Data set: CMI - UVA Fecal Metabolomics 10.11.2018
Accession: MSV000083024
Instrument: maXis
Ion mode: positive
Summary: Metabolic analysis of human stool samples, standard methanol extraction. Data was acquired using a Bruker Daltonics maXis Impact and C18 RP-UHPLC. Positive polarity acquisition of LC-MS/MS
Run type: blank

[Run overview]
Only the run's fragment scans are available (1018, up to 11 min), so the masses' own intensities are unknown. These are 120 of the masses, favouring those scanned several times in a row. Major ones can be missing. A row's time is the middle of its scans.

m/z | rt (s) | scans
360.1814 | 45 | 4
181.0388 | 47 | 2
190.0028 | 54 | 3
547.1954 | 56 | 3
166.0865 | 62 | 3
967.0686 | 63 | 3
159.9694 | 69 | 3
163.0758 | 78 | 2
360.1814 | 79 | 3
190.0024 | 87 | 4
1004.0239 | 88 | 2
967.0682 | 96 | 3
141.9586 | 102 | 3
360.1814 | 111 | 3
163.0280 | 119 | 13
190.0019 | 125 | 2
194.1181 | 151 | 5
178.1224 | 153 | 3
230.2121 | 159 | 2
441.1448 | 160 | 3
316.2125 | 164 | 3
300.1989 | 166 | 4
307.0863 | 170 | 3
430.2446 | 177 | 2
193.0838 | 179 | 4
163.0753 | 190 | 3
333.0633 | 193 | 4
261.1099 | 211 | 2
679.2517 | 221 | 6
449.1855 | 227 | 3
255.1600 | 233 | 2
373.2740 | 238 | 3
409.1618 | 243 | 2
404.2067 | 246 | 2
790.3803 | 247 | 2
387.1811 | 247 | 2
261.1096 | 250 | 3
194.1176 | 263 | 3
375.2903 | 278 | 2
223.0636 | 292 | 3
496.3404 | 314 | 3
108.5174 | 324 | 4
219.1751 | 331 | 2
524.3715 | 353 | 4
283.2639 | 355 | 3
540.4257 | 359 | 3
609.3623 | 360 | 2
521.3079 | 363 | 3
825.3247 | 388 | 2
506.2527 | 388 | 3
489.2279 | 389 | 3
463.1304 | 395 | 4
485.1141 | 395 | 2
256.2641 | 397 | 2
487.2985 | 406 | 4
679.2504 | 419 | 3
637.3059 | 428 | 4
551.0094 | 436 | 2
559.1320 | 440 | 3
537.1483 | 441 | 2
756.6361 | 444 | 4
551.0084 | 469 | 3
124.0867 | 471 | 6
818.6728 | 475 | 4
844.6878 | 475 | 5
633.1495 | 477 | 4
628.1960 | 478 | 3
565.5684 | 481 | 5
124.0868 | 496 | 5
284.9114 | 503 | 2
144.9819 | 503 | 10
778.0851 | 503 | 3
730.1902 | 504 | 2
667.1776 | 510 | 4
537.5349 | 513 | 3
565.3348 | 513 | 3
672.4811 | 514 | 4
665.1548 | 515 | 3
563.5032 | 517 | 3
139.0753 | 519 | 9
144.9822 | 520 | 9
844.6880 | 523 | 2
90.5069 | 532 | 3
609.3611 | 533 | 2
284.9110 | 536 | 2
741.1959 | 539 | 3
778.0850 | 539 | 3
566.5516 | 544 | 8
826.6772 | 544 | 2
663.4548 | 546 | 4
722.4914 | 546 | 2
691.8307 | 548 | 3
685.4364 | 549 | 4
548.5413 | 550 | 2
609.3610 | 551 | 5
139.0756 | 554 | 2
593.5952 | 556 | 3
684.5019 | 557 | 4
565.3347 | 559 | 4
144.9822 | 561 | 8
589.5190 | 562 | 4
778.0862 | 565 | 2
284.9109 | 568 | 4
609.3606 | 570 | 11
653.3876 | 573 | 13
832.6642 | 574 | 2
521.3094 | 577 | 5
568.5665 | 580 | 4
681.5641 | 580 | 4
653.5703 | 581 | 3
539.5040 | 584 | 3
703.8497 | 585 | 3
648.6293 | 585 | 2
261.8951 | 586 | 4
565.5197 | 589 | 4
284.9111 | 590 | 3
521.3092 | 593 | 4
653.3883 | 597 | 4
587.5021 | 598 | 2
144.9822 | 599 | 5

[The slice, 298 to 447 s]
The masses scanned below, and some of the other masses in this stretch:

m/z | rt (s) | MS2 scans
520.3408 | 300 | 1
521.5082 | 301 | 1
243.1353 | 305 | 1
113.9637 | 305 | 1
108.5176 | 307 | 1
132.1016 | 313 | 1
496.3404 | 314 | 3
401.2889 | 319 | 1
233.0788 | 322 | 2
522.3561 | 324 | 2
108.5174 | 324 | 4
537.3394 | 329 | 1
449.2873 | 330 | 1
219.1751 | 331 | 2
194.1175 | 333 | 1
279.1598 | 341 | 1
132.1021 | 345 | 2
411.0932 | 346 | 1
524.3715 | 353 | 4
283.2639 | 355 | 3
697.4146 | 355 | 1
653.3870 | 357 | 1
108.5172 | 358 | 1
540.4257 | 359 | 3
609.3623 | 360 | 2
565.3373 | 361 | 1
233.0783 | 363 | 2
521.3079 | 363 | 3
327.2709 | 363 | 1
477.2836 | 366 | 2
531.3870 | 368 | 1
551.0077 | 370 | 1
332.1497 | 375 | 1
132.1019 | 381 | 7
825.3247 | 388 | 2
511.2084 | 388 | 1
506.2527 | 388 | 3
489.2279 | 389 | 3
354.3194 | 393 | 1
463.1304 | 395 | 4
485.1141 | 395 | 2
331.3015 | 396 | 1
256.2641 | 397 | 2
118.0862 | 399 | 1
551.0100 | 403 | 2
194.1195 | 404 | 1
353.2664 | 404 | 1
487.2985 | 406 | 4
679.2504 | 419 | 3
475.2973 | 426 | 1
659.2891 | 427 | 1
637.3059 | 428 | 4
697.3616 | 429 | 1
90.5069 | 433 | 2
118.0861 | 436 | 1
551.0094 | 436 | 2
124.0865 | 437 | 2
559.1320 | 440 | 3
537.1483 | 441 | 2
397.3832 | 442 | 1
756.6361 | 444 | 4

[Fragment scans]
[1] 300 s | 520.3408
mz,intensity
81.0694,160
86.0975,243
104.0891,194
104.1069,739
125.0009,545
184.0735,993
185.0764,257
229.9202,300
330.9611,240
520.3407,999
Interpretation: [M+H]+ of LPC 18:2, C26H50NO7P (rule-based lipid annotation).
Peak formulas, by exact mass: 81.0694 = C6H9+; 86.0975 = C5H12N+; 104.1069 = C5H14NO+; 125.0009 = C2H6O4P+; 184.0735 = C5H15NO4P+; 520.3407 = precursor

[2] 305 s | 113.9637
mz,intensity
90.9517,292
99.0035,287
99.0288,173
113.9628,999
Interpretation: Likely inorganic or metal-containing ion. A better scan would help confirm this. (p = 0.56)

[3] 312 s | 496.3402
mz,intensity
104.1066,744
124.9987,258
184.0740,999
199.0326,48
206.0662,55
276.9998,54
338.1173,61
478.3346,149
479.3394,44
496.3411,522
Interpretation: LPC 16:0, C24H50NO7P, [M+H]+; lysophosphatidylcholine by its class-specific fragments.
Peak formulas, by exact mass: 104.1066 = C5H14NO+; 184.0740 = C5H15NO4P+; 496.3411 = precursor

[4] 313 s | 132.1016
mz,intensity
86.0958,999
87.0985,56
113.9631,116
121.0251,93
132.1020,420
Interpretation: [M+H]+ of C6H13NO2; a weak lead is Leucine, CC(C)CC(N)C(=O)O or something close to it. (p = 0.61). Likely class: Carboxylic acids and derivatives.
Peak formulas, by exact mass: 86.0958 = C5H12N+ (loss of CH2O2); 132.1020 = precursor

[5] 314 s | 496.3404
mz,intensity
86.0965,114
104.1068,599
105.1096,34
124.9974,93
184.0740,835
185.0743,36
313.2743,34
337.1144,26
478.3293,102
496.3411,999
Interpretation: LPC 16:0, C24H50NO7P, [M+H]+; lysophosphatidylcholine by its class-specific fragments. Branching and the place of the chain on the backbone are not determined.
Peak formulas, by exact mass: 86.0965 = C5H12N+; 104.1068 = C5H14NO+; 184.0740 = C5H15NO4P+; 313.2743 = C19H37O3+; 478.3293 = C24H49NO6P+ (loss of H2O); 496.3411 = precursor

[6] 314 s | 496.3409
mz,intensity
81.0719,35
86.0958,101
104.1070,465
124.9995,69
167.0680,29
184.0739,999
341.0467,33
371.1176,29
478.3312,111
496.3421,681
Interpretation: Lipid: LPC 16:0 (C24H50NO7P, [M+H]+).
Peak formulas, by exact mass: 86.0958 = C5H12N+; 104.1070 = C5H14NO+; 124.9995 = C2H6O4P+; 184.0739 = C5H15NO4P+; 478.3312 = C24H49NO6P+ (loss of H2O); 496.3421 = precursor

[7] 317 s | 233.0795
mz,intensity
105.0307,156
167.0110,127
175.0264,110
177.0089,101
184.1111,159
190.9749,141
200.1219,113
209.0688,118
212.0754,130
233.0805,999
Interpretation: Best ion formula, uncertain: C11H14NaO4+. A better scan would help confirm this.

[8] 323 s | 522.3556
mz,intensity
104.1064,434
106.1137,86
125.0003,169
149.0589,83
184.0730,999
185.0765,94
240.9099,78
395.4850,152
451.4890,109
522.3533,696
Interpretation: Lipid: LPC 18:1 (C26H52NO7P, [M+H]+).
Peak formulas, by exact mass: 104.1064 = C5H14NO+; 125.0003 = C2H6O4P+; 149.0589 = C9H9O2+; 184.0730 = C5H15NO4P+; 522.3533 = precursor

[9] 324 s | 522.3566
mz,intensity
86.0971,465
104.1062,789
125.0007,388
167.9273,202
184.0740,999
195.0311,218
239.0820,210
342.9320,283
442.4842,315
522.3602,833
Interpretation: Lipid: LPC 18:1 (C26H52NO7P, [M+H]+).
Peak formulas, by exact mass: 86.0971 = C5H12N+; 104.1062 = C5H14NO+; 125.0007 = C2H6O4P+; 184.0740 = C5H15NO4P+; 239.0820 = C12H16O3P+; 522.3602 = precursor

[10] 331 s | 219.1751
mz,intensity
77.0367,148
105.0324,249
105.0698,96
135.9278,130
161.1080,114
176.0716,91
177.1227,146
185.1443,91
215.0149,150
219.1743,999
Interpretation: Ion C15H23O+, likely [M+H]+ of C15H22O; structure open.

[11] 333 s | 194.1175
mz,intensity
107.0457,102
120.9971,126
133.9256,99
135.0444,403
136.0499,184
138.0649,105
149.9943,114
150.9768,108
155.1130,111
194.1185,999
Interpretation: Best ion formula, uncertain: C11H16NO2+.

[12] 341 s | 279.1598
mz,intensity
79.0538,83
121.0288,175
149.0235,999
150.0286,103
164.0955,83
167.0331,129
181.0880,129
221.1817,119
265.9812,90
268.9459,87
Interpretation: Ion C16H23O4+, likely [M+H]+ of C16H22O4; structure open. (p = 0.99). Likely class: Benzene and substituted derivatives.
Chance of each structure for C16H22O4 [M+H]+: Octyl hydrogen phthalate, CCCCCCCCOC(=O)c1ccccc1C(=O)O, p=0.07; Diisobutyl phthalate, CC(C)COC(=O)c1ccccc1C(=O)OCC(C)C, p=0.05; not listed, p=0.88
Peak formulas, by exact mass: 79.0538 = C6H7+; 121.0288 = C7H5O2+; 149.0235 = C8H5O3+; 167.0331 = C8H7O4+

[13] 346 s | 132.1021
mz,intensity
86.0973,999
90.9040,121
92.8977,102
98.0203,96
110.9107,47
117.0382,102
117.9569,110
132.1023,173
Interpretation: Ion C6H14NO2+, likely [M+H]+ of C6H13NO2; structure open. (p = 0.99). Likely class: Carboxylic acids and derivatives.
Chance of each structure for C6H13NO2 [M+H]+: Leucine, CC(C)CC(N)C(=O)O, p=0.18; Isoleucine, CCC(C)C(N)C(=O)O, p=0.05; not listed, p=0.77
Peak formulas, by exact mass: 86.0973 = C5H12N+ (loss of CH2O2); 132.1023 = precursor

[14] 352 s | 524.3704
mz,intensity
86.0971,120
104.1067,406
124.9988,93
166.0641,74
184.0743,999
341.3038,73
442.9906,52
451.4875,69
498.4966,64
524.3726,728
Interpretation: Lipid: LPC 18:0 (C26H54NO7P, [M+H]+).
Peak formulas, by exact mass: 86.0971 = C5H12N+; 104.1067 = C5H14NO+; 124.9988 = C2H6O4P+; 184.0743 = C5H15NO4P+; 341.3038 = C21H41O3+; 524.3726 = precursor

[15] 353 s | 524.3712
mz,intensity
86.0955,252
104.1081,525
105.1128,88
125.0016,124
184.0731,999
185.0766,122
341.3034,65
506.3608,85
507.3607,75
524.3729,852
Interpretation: lysophosphatidylcholine; LPC 18:0; C26H54NO7P; [M+H]+.
Peak formulas, by exact mass: 86.0955 = C5H12N+; 104.1081 = C5H14NO+; 184.0731 = C5H15NO4P+; 341.3034 = C21H41O3+; 506.3608 = C26H53NO6P+ (loss of H2O); 524.3729 = precursor

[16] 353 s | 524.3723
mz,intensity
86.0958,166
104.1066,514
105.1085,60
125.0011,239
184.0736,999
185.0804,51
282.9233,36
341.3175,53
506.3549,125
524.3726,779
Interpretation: [M+H]+ of LPC 18:0, C26H54NO7P (rule-based lipid annotation).
Peak formulas, by exact mass: 86.0958 = C5H12N+; 104.1066 = C5H14NO+; 125.0011 = C2H6O4P+; 184.0736 = C5H15NO4P+; 185.0804 = C9H13O4+; 524.3726 = precursor

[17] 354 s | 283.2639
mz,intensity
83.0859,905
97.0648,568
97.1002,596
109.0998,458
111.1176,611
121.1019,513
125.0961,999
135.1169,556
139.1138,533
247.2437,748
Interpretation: Ion formula C18H35O2+; adduct and structure open. (p = 1.00).
Peak formulas, by exact mass: 83.0859 = C6H11+; 97.0648 = C6H9O+; 97.1002 = C7H13+; 111.1176 = C8H15+; 121.1019 = C9H13+; 125.0961 = C8H13O+; 135.1169 = C10H15+; 247.2437 = C18H31+ (loss of 2 H2O)

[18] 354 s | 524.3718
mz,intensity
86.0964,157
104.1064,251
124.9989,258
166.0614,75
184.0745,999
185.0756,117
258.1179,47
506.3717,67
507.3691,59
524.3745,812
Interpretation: [M+H]+ of LPC 18:0, C26H54NO7P (rule-based lipid annotation). Branching and the place of the chain on the backbone are not determined.
Peak formulas, by exact mass: 86.0964 = C5H12N+; 104.1064 = C5H14NO+; 124.9989 = C2H6O4P+; 184.0745 = C5H15NO4P+; 524.3745 = precursor

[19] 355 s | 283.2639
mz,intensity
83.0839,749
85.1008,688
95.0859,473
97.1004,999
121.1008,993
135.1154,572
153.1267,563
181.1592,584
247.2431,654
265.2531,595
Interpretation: Ion formula C18H35O2+; adduct and structure open. (p = 1.00).
Peak formulas, by exact mass: 85.1008 = C6H13+; 95.0859 = C7H11+; 97.1004 = C7H13+; 121.1008 = C9H13+; 153.1267 = C10H17O+; 181.1592 = C12H21O+; 247.2431 = C18H31+ (loss of 2 H2O); 265.2531 = C18H33O+ (loss of H2O)

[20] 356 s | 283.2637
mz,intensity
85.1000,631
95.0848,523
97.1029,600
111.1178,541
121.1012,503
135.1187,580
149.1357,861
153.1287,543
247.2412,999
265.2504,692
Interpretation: Ion formula C18H35O2+; adduct and structure open. (p = 1.00).
Peak formulas, by exact mass: 95.0848 = C7H11+; 111.1178 = C8H15+; 121.1012 = C9H13+; 153.1287 = C10H17O+; 247.2412 = C18H31+ (loss of 2 H2O)

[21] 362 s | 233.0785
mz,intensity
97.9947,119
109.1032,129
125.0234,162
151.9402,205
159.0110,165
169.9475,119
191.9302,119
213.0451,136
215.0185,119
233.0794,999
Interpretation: Best ion formula, uncertain: C11H14NaO4+. A better scan would help confirm this.

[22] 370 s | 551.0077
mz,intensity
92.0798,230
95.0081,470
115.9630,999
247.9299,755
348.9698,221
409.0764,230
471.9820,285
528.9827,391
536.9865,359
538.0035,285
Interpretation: No formula scored well. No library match.

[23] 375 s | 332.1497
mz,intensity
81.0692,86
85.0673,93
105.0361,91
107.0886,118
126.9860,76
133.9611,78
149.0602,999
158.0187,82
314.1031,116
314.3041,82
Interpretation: Best ion formula, uncertain: C18H22NO5+. (p = 0.84).
Peak formulas, by exact mass: 81.0692 = C6H9+; 149.0602 = C9H9O2+

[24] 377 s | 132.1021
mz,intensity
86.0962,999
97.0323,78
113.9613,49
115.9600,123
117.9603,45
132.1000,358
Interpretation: Ion C6H14NO2+, likely [M+H]+ of C6H13NO2; structure open. (p = 0.98). Likely class: Carboxylic acids and derivatives.
Peak formulas, by exact mass: 86.0962 = C5H12N+ (loss of CH2O2)

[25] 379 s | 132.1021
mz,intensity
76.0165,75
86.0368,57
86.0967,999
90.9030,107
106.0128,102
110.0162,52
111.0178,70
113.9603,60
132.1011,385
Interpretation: Ion C6H14NO2+, likely [M+H]+ of C6H13NO2; structure open. (p = 0.99). Likely class: Carboxylic acids and derivatives.
Chance of each structure for C6H13NO2 [M+H]+: Isoleucine, CCC(C)C(N)C(=O)O, p=0.18; Leucine, CC(C)CC(N)C(=O)O, p=0.05; not listed, p=0.77
Peak formulas, by exact mass: 86.0967 = C5H12N+ (loss of CH2O2); 132.1011 = precursor

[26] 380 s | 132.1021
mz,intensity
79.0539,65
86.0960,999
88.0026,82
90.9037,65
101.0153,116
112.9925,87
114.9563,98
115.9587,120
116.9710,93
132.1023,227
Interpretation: Ion C6H14NO2+, likely [M+H]+ of C6H13NO2; structure open. (p = 0.99). Likely class: Carboxylic acids and derivatives.
Chance of each structure for C6H13NO2 [M+H]+: Leucine, CC(C)CC(N)C(=O)O, p=0.18; Isoleucine, CCC(C)C(N)C(=O)O, p=0.05; not listed, p=0.77
Peak formulas, by exact mass: 79.0539 = C6H7+ (loss of 2 H2O + NH3); 86.0960 = C5H12N+ (loss of CH2O2); 132.1023 = precursor

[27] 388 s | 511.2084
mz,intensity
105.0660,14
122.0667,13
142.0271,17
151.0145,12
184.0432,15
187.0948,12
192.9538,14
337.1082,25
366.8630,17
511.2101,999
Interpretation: Best ion formula, uncertain: C30H32NaO6+. This ion alone may not settle the call.

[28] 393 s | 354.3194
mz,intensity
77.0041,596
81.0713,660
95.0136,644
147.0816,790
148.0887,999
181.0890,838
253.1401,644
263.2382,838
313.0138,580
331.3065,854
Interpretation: Fragments with one fitting formula: 95.0136 C5H3O2+. No formula scored well. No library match.

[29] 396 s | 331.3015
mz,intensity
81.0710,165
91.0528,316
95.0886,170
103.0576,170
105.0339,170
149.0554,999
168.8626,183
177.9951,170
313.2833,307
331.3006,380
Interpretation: Fragments with one fitting formula: 81.0710 C6H9+. No formula scored well. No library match.

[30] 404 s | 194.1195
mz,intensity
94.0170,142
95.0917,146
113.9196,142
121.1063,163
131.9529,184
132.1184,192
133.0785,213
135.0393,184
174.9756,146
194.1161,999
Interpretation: Best ion formula, uncertain: C11H16NO2+. A better scan would help confirm this. Much of the strong signal is not assigned to this ion.

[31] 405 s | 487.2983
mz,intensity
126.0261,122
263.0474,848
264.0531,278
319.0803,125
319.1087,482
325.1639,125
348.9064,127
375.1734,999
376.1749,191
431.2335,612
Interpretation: Ion formula C29H44O4P+; adduct and structure open. (p = 0.91).
Chance of each structure for C29H43O4P [M+H]+: CC(C)(C)c1cc2c(c(C(C)(C)C)c1)OP(=O)(O)Oc1c(cc(C(C)(C)C)cc1C(C)(C)C)C2, p=0.37; not listed, p=0.63
Peak formulas, by exact mass: 263.0474 = C13H12O4P+; 319.1087 = C17H20O4P+; 375.1734 = C21H28O4P+; 431.2335 = C25H36O4P+ (loss of C4H8)

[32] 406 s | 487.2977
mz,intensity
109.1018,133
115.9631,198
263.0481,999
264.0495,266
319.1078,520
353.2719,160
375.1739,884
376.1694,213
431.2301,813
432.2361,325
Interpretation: Ion C29H44O4P+, likely [M+H]+ of C29H43O4P; structure open. (p = 0.71).
Chance of each structure for C29H43O4P [M+H]+: CC(C)(C)c1cc2c(c(C(C)(C)C)c1)OP(=O)(O)Oc1c(cc(C(C)(C)C)cc1C(C)(C)C)C2, p=0.38; C=CC(C)(C)c1ccc(OP(=O)(O)Oc2ccc(C(C)(C)C)cc2C(C)(C)C)c(C(C)(C)C)c1, p=0.03; not listed, p=0.59
Peak formulas, by exact mass: 109.1018 = C8H13+; 319.1078 = C17H20O4P+; 375.1739 = C21H28O4P+

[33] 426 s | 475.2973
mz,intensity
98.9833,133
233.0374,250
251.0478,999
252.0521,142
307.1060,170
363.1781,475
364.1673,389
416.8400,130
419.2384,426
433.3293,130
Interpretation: Best ion formula, uncertain: C28H44O4P+. Much of the strong signal is not assigned to this ion.

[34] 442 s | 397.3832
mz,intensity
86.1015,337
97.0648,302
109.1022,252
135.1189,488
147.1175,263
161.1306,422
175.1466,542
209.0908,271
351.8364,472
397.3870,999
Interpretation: Ion formula C29H49+; adduct and structure open. A better scan would help confirm this. Much of the strong signal is not assigned to this ion.

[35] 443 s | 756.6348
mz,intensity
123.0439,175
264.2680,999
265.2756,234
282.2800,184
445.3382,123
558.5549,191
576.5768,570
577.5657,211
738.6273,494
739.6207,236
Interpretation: Fragments are those of a hexosylceramide. Mass fits HexCer 18:1;O2/20:0, C44H85NO8, as [M+H]+.
Peak formulas, by exact mass: 123.0439 = C7H7O2+; 264.2680 = C18H34N+; 282.2800 = C18H36NO+; 576.5768 = C38H74NO2+; 738.6273 = C44H84NO7+ (loss of H2O)

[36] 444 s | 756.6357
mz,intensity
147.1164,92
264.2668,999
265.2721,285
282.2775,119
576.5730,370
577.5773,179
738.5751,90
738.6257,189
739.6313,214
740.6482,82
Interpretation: The fragments point to hexosylceramide: HexCer 18:1;O2/20:0, C44H85NO8, [M+H]+.
Peak formulas, by exact mass: 147.1164 = C11H15+; 282.2775 = C18H36NO+; 576.5730 = C38H74NO2+; 738.6257 = C44H84NO7+ (loss of H2O)

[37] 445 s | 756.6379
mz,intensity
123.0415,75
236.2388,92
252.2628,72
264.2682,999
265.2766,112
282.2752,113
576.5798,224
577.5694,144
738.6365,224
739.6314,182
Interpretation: Level 3: HexCer 18:1;O2/20:0 | C44H85NO8 | [M+H]+.
Peak formulas, by exact mass: 236.2388 = C16H30N+; 264.2682 = C18H34N+; 577.5694 = C42H73+

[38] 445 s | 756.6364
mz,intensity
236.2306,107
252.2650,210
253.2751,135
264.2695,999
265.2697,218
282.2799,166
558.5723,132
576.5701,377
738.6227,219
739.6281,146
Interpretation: [M+H]+ of HexCer 18:1;O2/20:0, C44H85NO8 (rule-based lipid annotation). Double-bond positions are not determined.
Peak formulas, by exact mass: 264.2695 = C18H34N+; 282.2799 = C18H36NO+; 576.5701 = C38H74NO2+; 738.6227 = C44H84NO7+ (loss of H2O)

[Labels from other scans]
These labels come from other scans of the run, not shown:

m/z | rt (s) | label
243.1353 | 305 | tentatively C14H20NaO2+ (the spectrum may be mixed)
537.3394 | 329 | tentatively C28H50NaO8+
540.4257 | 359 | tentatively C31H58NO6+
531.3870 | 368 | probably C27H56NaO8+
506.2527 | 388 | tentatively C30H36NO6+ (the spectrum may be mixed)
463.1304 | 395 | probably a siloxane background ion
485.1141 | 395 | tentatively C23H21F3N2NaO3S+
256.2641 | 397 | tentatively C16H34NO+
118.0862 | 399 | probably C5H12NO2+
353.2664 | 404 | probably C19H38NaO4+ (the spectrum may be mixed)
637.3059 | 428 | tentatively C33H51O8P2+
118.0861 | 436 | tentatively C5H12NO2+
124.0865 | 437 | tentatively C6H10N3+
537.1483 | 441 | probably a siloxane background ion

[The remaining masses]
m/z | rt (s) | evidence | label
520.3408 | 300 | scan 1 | LPC 18:2, C26H50NO7P [M+H]+
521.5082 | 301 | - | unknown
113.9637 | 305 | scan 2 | probably an inorganic or metal-containing ion
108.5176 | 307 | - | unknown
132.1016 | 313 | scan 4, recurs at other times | tentatively Leucine or an isomer, C6H13NO2 [M+H]+ (perhaps background, or a peak's tail)
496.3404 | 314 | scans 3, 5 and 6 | LPC 16:0, C24H50NO7P [M+H]+
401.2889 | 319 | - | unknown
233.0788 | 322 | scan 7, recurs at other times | tentatively C11H14NaO4+ (perhaps background, or a peak's tail)
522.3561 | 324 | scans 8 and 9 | LPC 18:1, C26H52NO7P [M+H]+
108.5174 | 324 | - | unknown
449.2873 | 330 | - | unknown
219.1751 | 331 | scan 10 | probably C15H22O [M+H]+
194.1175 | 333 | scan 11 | tentatively C11H16NO2+
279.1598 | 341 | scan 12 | probably C16H22O4 [M+H]+
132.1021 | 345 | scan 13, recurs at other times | probably C6H13NO2 [M+H]+ (perhaps background, or a peak's tail)
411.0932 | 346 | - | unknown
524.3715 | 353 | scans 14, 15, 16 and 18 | LPC 18:0, C26H54NO7P [M+H]+
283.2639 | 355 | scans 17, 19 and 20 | C18H35O2+
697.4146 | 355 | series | probably an ethoxylated polymer, one of a series with steps of C2H4O
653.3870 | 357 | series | probably an ethoxylated polymer, one of a series with steps of C2H4O
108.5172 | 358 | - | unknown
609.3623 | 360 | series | probably an ethoxylated polymer, one of a series with steps of C2H4O
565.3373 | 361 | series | probably an ethoxylated polymer, one of a series with steps of C2H4O
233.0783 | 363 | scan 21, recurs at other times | tentatively C11H14NaO4+ (perhaps background, or a peak's tail)
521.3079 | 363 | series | probably an ethoxylated polymer, one of a series with steps of C2H4O
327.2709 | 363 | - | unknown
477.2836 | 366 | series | probably an ethoxylated polymer, one of a series with steps of C2H4O
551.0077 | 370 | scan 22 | unknown
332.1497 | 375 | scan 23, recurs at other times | tentatively C18H22NO5+ (perhaps background, or a peak's tail)
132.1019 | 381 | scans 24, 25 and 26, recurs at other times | probably C6H13NO2 [M+H]+ (perhaps background, or a peak's tail)
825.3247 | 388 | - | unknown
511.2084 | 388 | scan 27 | tentatively C30H32NaO6+
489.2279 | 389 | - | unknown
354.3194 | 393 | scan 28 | unknown
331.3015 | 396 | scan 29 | unknown
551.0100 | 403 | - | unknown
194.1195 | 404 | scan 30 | tentatively C11H16NO2+ (the spectrum may be mixed)
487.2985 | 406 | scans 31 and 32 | probably C29H43O4P [M+H]+
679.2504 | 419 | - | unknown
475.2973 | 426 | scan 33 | tentatively C28H44O4P+ (the spectrum may be mixed)
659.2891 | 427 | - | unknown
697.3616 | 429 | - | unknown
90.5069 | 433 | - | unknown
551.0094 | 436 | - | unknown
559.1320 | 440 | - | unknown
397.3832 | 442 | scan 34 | probably C29H49+ (the spectrum may be mixed)
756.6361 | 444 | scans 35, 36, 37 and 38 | HexCer 18:1;O2/20:0, C44H85NO8 [M+H]+